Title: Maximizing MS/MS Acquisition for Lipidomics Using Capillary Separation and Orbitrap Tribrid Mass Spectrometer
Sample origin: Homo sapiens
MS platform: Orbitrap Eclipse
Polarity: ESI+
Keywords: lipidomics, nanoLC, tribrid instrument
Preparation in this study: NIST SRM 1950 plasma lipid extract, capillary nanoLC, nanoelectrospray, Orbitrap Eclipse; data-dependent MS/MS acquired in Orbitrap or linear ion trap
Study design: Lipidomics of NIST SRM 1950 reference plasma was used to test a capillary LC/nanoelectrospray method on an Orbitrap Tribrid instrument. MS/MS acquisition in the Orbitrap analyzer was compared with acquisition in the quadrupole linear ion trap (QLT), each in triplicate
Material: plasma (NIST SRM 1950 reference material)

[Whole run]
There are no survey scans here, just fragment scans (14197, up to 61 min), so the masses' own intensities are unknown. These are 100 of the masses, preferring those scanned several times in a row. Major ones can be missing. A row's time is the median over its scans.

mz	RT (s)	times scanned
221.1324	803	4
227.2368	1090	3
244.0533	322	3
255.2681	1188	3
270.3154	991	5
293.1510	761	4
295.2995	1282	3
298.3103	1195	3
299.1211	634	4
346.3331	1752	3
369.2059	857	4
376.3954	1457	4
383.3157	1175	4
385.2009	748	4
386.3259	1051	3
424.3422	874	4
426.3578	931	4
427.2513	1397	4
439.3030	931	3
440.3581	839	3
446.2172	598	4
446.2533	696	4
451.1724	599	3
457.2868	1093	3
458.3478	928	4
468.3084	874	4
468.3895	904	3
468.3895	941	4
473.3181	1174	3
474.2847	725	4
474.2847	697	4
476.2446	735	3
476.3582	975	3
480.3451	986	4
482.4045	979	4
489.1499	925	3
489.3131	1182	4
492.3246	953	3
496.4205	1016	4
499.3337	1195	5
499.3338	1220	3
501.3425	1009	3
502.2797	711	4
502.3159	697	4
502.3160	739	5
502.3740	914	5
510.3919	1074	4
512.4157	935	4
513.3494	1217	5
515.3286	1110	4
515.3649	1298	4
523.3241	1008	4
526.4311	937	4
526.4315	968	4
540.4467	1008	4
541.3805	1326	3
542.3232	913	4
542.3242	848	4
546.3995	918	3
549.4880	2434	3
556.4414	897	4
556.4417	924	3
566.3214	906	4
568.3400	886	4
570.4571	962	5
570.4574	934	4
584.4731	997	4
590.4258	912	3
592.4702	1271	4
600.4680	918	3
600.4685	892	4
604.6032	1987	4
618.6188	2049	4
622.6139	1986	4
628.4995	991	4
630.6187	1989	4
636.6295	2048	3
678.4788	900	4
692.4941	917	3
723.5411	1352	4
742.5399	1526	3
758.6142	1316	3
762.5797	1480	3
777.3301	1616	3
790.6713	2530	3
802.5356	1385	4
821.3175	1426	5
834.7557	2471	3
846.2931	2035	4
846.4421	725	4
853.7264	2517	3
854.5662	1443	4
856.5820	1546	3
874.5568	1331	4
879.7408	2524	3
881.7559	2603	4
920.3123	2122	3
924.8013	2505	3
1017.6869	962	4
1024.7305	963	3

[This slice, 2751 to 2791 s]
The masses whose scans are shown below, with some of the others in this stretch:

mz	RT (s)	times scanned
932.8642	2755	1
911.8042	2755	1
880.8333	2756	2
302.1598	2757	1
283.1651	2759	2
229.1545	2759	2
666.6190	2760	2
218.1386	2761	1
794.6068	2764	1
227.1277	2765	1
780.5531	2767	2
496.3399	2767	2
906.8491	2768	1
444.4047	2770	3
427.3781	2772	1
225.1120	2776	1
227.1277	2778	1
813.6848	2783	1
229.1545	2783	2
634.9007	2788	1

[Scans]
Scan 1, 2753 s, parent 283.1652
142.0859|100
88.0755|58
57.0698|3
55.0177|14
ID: Tentative composition C14H23N2O4+. (p = 0.74).
Annotated peaks:
m/z 142.0859 C7H12NO2+ (C7H11NO2 lost)
m/z 88.0755 C4H10NO+ (C10H13NO3 lost)
m/z 55.0177 C3H3O+

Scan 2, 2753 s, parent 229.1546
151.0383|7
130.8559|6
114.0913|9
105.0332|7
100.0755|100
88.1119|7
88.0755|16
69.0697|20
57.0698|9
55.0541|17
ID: Tentative composition C11H21N2O3+. (p = 0.81).
Annotated peaks:
m/z 114.0913 C6H12NO+ (C5H9NO2 lost)
m/z 105.0332 C7H5O+
m/z 100.0755 C5H10NO+ (C6H11NO2 lost)
m/z 88.1119 C5H14N+ (C6H7NO3 lost)
m/z 88.0755 C4H10NO+ (C7H11NO2 lost)
m/z 69.0697 C5H9+ (C6H12N2O3 lost)
m/z 57.0698 C4H9+ (C7H12N2O3 lost)
m/z 55.0541 C4H7+ (C7H14N2O3 lost)

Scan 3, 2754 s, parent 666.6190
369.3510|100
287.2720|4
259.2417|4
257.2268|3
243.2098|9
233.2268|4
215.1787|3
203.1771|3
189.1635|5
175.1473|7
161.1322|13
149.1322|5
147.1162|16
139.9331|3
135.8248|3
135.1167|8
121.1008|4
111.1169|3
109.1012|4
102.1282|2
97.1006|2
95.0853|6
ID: cholesteryl ester; CE 18:2; C45H76O2; [M+NH4]+.
Annotated peaks:
m/z 369.3510 C27H45+
m/z 243.2098 C18H27+
m/z 189.1635 C14H21+
m/z 175.1473 C13H19+
m/z 161.1322 C12H17+
m/z 149.1322 C11H17+
m/z 147.1162 C11H15+
m/z 135.1167 C10H15+
m/z 95.0853 C7H11+

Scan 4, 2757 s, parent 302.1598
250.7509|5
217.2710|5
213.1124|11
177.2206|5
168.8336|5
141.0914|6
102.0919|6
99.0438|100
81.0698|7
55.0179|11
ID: C14H24NO6+; most likely C14H20O6 as [M+NH4]+. No structure assigned. (p = 0.95).
Annotated peaks:
m/z 213.1124 C11H17O4+ (C3H7NO2 lost)
m/z 141.0914 C8H13O2+ (C6H11NO4 lost)
m/z 99.0438 C5H7O2+
m/z 81.0698 C6H9+
m/z 55.0179 C3H3O+

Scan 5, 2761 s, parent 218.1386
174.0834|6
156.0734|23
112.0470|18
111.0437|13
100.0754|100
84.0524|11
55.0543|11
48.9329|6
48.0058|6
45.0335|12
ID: Composition C10H20NO4+; not identified further. (p = 1.00).
Annotated peaks:
m/z 111.0437 C6H7O2+
m/z 100.0754 C5H10NO+ (C5H10O3 lost)
m/z 55.0543 C4H7+ (C6H13NO4 lost)
m/z 45.0335 C2H5O+ (C8H15NO3 lost)

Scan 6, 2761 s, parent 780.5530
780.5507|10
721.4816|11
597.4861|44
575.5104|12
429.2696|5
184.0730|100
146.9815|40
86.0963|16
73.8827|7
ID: Composition C42H80NNaO8P+; not identified further. (p = 0.99). Likely class: Glycerophospholipids.
Annotated peaks:
m/z 780.5507 C42H80NNaO8P+ (precursor)
m/z 597.4861 C39H65O4+
m/z 146.9815 C2H5NaO4P+
m/z 86.0963 C5H12N+

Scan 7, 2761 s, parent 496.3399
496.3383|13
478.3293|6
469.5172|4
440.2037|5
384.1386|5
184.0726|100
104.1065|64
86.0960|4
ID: Lipid: LPC 16:0 (C24H50NO7P, [M+H]+). Branching and the place of the chain on the backbone are not determined.
Annotated peaks:
m/z 496.3383 C24H51NO7P+ (precursor)
m/z 478.3293 C24H49NO6P+ (H2O lost)
m/z 184.0726 C5H15NO4P+
m/z 104.1065 C5H14NO+
m/z 86.0960 C5H12N+

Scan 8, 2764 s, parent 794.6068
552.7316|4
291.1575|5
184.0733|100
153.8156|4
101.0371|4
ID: [M+H]+ of PC O-38:5, C46H84NO7P (rule-based lipid annotation).
Annotated peaks:
m/z 291.1575 C17H23O4+
m/z 184.0733 C5H15NO4P+

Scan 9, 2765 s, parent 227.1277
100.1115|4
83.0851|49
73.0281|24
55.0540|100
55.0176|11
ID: C12H19O4+; most likely C12H18O4 as [M+H]+. No structure assigned. (p = 0.99).
Candidates for C12H18O4 [M+H]+, with the chance of each:
1,6-Bis(acryloyloxy)hexane, C=CC(=O)OCCCCCCOC(=O)C=C: 0.49
(3-methyl-5-prop-2-enoyloxypentyl) prop-2-enoate, C=CC(=O)OCCC(C)CCOC(=O)C=C: 0.07
2-prop-2-enoyloxyhexyl prop-2-enoate, C=CC(=O)OCC(CCCC)OC(=O)C=C: 0.04
5-prop-2-enoyloxyhexyl prop-2-enoate, C=CC(=O)OCCCCC(C)OC(=O)C=C: 0.04
something else: 0.36
Annotated peaks:
m/z 83.0851 C6H11+ (C6H8O4 lost)
m/z 73.0281 C3H5O2+ (C9H14O2 lost)
m/z 55.0540 C4H7+ (C8H12O4 lost)
m/z 55.0176 C3H3O+ (C9H16O3 lost)

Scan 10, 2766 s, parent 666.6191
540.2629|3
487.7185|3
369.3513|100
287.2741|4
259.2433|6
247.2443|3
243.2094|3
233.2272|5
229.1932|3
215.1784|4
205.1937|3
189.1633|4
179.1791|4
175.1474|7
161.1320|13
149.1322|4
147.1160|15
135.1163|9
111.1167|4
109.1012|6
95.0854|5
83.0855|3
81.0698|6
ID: cholesteryl ester; CE 18:2; C45H76O2; [M+NH4]+.
Annotated peaks:
m/z 369.3513 C27H45+
m/z 189.1633 C14H21+
m/z 175.1474 C13H19+
m/z 161.1320 C12H17+
m/z 149.1322 C11H17+
m/z 147.1160 C11H15+
m/z 135.1163 C10H15+
m/z 111.1167 C8H15+
m/z 109.1012 C8H13+
m/z 95.0854 C7H11+
m/z 81.0698 C6H9+

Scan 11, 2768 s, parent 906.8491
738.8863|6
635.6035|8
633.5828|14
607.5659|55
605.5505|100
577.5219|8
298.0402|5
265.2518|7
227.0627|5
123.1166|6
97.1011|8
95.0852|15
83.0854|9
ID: triacylglycerol; TG 54:1; C57H108O6; [M+NH4]+.
Annotated peaks:
m/z 607.5659 C39H75O4+
m/z 605.5505 C39H73O4+
m/z 265.2518 C18H33O+
m/z 123.1166 C9H15+
m/z 97.1011 C7H13+
m/z 95.0852 C7H11+
m/z 83.0854 C6H11+

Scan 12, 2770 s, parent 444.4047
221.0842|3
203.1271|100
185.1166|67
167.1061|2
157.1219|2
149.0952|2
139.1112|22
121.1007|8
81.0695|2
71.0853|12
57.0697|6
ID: Composition C26H54NO4+; not identified further. (p = 1.00). Likely class: Fatty Acyls.
Annotated peaks:
m/z 203.1271 C10H19O4+
m/z 185.1166 C10H17O3+
m/z 139.1112 C9H15O+
m/z 121.1007 C9H13+
m/z 71.0853 C5H11+
m/z 57.0697 C4H9+

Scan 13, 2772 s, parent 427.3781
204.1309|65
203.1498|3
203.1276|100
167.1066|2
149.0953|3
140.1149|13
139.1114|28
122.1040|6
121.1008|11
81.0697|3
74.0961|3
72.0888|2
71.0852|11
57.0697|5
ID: C26H51O4+; most likely C26H50O4 as [M+H]+. No structure assigned. (p = 0.99). Likely class: Fatty Acyls.
Annotated peaks:
m/z 203.1276 C10H19O4+
m/z 139.1114 C9H15O+
m/z 121.1008 C9H13+
m/z 71.0852 C5H11+
m/z 57.0697 C4H9+

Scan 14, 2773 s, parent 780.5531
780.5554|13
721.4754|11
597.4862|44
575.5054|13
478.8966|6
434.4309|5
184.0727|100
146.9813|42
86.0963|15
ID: Composition C42H80NNaO8P+; not identified further. (p = 0.99). Likely class: Glycerophospholipids.
Annotated peaks:
m/z 780.5554 C42H80NNaO8P+ (precursor)
m/z 721.4754 C39H71NaO8P+ (C3H9N lost)
m/z 597.4862 C39H65O4+
m/z 575.5054 C40H65NO+•
m/z 434.4309 C27H57NNaO+
m/z 146.9813 C2H5NaO4P+
m/z 86.0963 C5H12N+

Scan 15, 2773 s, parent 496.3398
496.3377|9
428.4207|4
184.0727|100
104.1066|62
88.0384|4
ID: Composition C24H51NO7P+; not identified further. (p = 1.00). Likely class: Glycerophospholipids.
Annotated peaks:
m/z 496.3377 C24H51NO7P+ (precursor)
m/z 184.0727 C5H15NO4P+
m/z 104.1066 C5H14NO+

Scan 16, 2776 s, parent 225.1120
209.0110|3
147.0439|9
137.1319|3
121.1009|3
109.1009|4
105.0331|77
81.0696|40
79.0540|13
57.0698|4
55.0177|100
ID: Composition C12H17O4+; not identified further. (p = 0.99).
Annotated peaks:
m/z 147.0439 C9H7O2+
m/z 105.0331 C7H5O+ (C5H12O3 lost)
m/z 81.0696 C6H9+ (C6H8O4 lost)
m/z 79.0540 C6H7+ (C6H10O4 lost)
m/z 57.0698 C4H9+ (C8H8O4 lost)
m/z 55.0177 C3H3O+ (C9H14O3 lost)

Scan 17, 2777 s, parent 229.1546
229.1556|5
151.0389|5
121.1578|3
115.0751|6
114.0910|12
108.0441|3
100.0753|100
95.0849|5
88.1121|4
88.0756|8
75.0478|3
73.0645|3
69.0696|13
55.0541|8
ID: Tentative composition C11H21N2O3+. (p = 0.81).
Annotated peaks:
m/z 229.1556 C11H21N2O3+ (precursor)
m/z 115.0751 C6H11O2+ (C5H10N2O lost)
m/z 114.0910 C6H12NO+ (C5H9NO2 lost)
m/z 100.0753 C5H10NO+ (C6H11NO2 lost)
m/z 95.0849 C7H11+ (C4H10N2O3 lost)
m/z 88.0756 C4H10NO+ (C7H11NO2 lost)
m/z 69.0696 C5H9+ (C6H12N2O3 lost)
m/z 55.0541 C4H7+ (C7H14N2O3 lost)

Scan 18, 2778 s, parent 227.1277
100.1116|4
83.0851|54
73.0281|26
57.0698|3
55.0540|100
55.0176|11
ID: C12H19O4+; most likely C12H18O4 as [M+H]+. No structure assigned. (p = 0.99).
Candidates for C12H18O4 [M+H]+, with the chance of each:
1,6-Bis(acryloyloxy)hexane, C=CC(=O)OCCCCCCOC(=O)C=C: 0.49
(3-methyl-5-prop-2-enoyloxypentyl) prop-2-enoate, C=CC(=O)OCCC(C)CCOC(=O)C=C: 0.07
2-prop-2-enoyloxyhexyl prop-2-enoate, C=CC(=O)OCC(CCCC)OC(=O)C=C: 0.04
5-prop-2-enoyloxyhexyl prop-2-enoate, C=CC(=O)OCCCCC(C)OC(=O)C=C: 0.04
something else: 0.36
Annotated peaks:
m/z 83.0851 C6H11+ (C6H8O4 lost)
m/z 73.0281 C3H5O2+ (C9H14O2 lost)
m/z 55.0540 C4H7+ (C8H12O4 lost)
m/z 55.0176 C3H3O+ (C9H16O3 lost)

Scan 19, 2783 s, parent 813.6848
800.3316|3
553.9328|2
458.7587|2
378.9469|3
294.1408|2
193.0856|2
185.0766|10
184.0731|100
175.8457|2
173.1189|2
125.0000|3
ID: Fragments are those of a sphingomyelin. Mass fits SM 42:2;O2, C47H93N2O6P, as [M+H]+.
Annotated peaks:
m/z 184.0731 C5H15NO4P+

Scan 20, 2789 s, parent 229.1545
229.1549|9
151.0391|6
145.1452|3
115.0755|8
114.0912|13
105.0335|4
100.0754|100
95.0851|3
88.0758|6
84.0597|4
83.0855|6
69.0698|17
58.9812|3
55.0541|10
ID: Tentative composition C11H21N2O3+. (p = 0.81).
Annotated peaks:
m/z 229.1549 C11H21N2O3+ (precursor)
m/z 115.0755 C6H11O2+ (C5H10N2O lost)
m/z 114.0912 C6H12NO+ (C5H9NO2 lost)
m/z 105.0335 C7H5O+
m/z 100.0754 C5H10NO+ (C6H11NO2 lost)
m/z 88.0758 C4H10NO+ (C7H11NO2 lost)
m/z 83.0855 C6H11+ (C5H10N2O3 lost)
m/z 69.0698 C5H9+ (C6H12N2O3 lost)
m/z 55.0541 C4H7+ (C7H14N2O3 lost)

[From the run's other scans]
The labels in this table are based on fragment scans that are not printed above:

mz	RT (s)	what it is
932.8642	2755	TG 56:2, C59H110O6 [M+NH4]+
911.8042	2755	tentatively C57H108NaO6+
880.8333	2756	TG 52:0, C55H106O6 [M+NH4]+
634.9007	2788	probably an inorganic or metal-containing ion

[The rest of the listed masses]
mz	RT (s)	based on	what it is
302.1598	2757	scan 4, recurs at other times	probably C14H20O6 [M+NH4]+ (perhaps background, or a peak's tail)
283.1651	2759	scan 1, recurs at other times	tentatively C14H23N2O4+ (perhaps background, or a peak's tail)
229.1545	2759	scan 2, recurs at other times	tentatively C11H21N2O3+ (perhaps background, or a peak's tail)
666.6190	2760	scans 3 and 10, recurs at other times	CE 18:2, C45H76O2 [M+NH4]+ (perhaps background, or a peak's tail)
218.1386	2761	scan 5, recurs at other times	C10H20NO4+ (perhaps background, or a peak's tail)
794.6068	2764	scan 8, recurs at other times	PC O-38:5, C46H84NO7P [M+H]+ (perhaps background, or a peak's tail)
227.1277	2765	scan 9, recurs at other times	probably C12H18O4 [M+H]+ (perhaps background, or a peak's tail)
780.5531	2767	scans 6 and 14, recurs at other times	C42H80NNaO8P+ (perhaps background, or a peak's tail)
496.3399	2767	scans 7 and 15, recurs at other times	LPC 16:0, C24H50NO7P [M+H]+ (perhaps background, or a peak's tail)
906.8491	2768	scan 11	TG 54:1, C57H108O6 [M+NH4]+
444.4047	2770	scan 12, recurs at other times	C26H54NO4+ (perhaps background, or a peak's tail)
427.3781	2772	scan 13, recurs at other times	probably C26H50O4 [M+H]+ (perhaps background, or a peak's tail)
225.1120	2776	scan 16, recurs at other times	C12H17O4+ (perhaps background, or a peak's tail)
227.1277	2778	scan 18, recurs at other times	probably C12H18O4 [M+H]+ (perhaps background, or a peak's tail)
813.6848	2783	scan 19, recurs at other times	SM 42:2;O2, C47H93N2O6P [M+H]+ (perhaps background, or a peak's tail)
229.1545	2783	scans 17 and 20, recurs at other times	tentatively C11H21N2O3+ (perhaps background, or a peak's tail)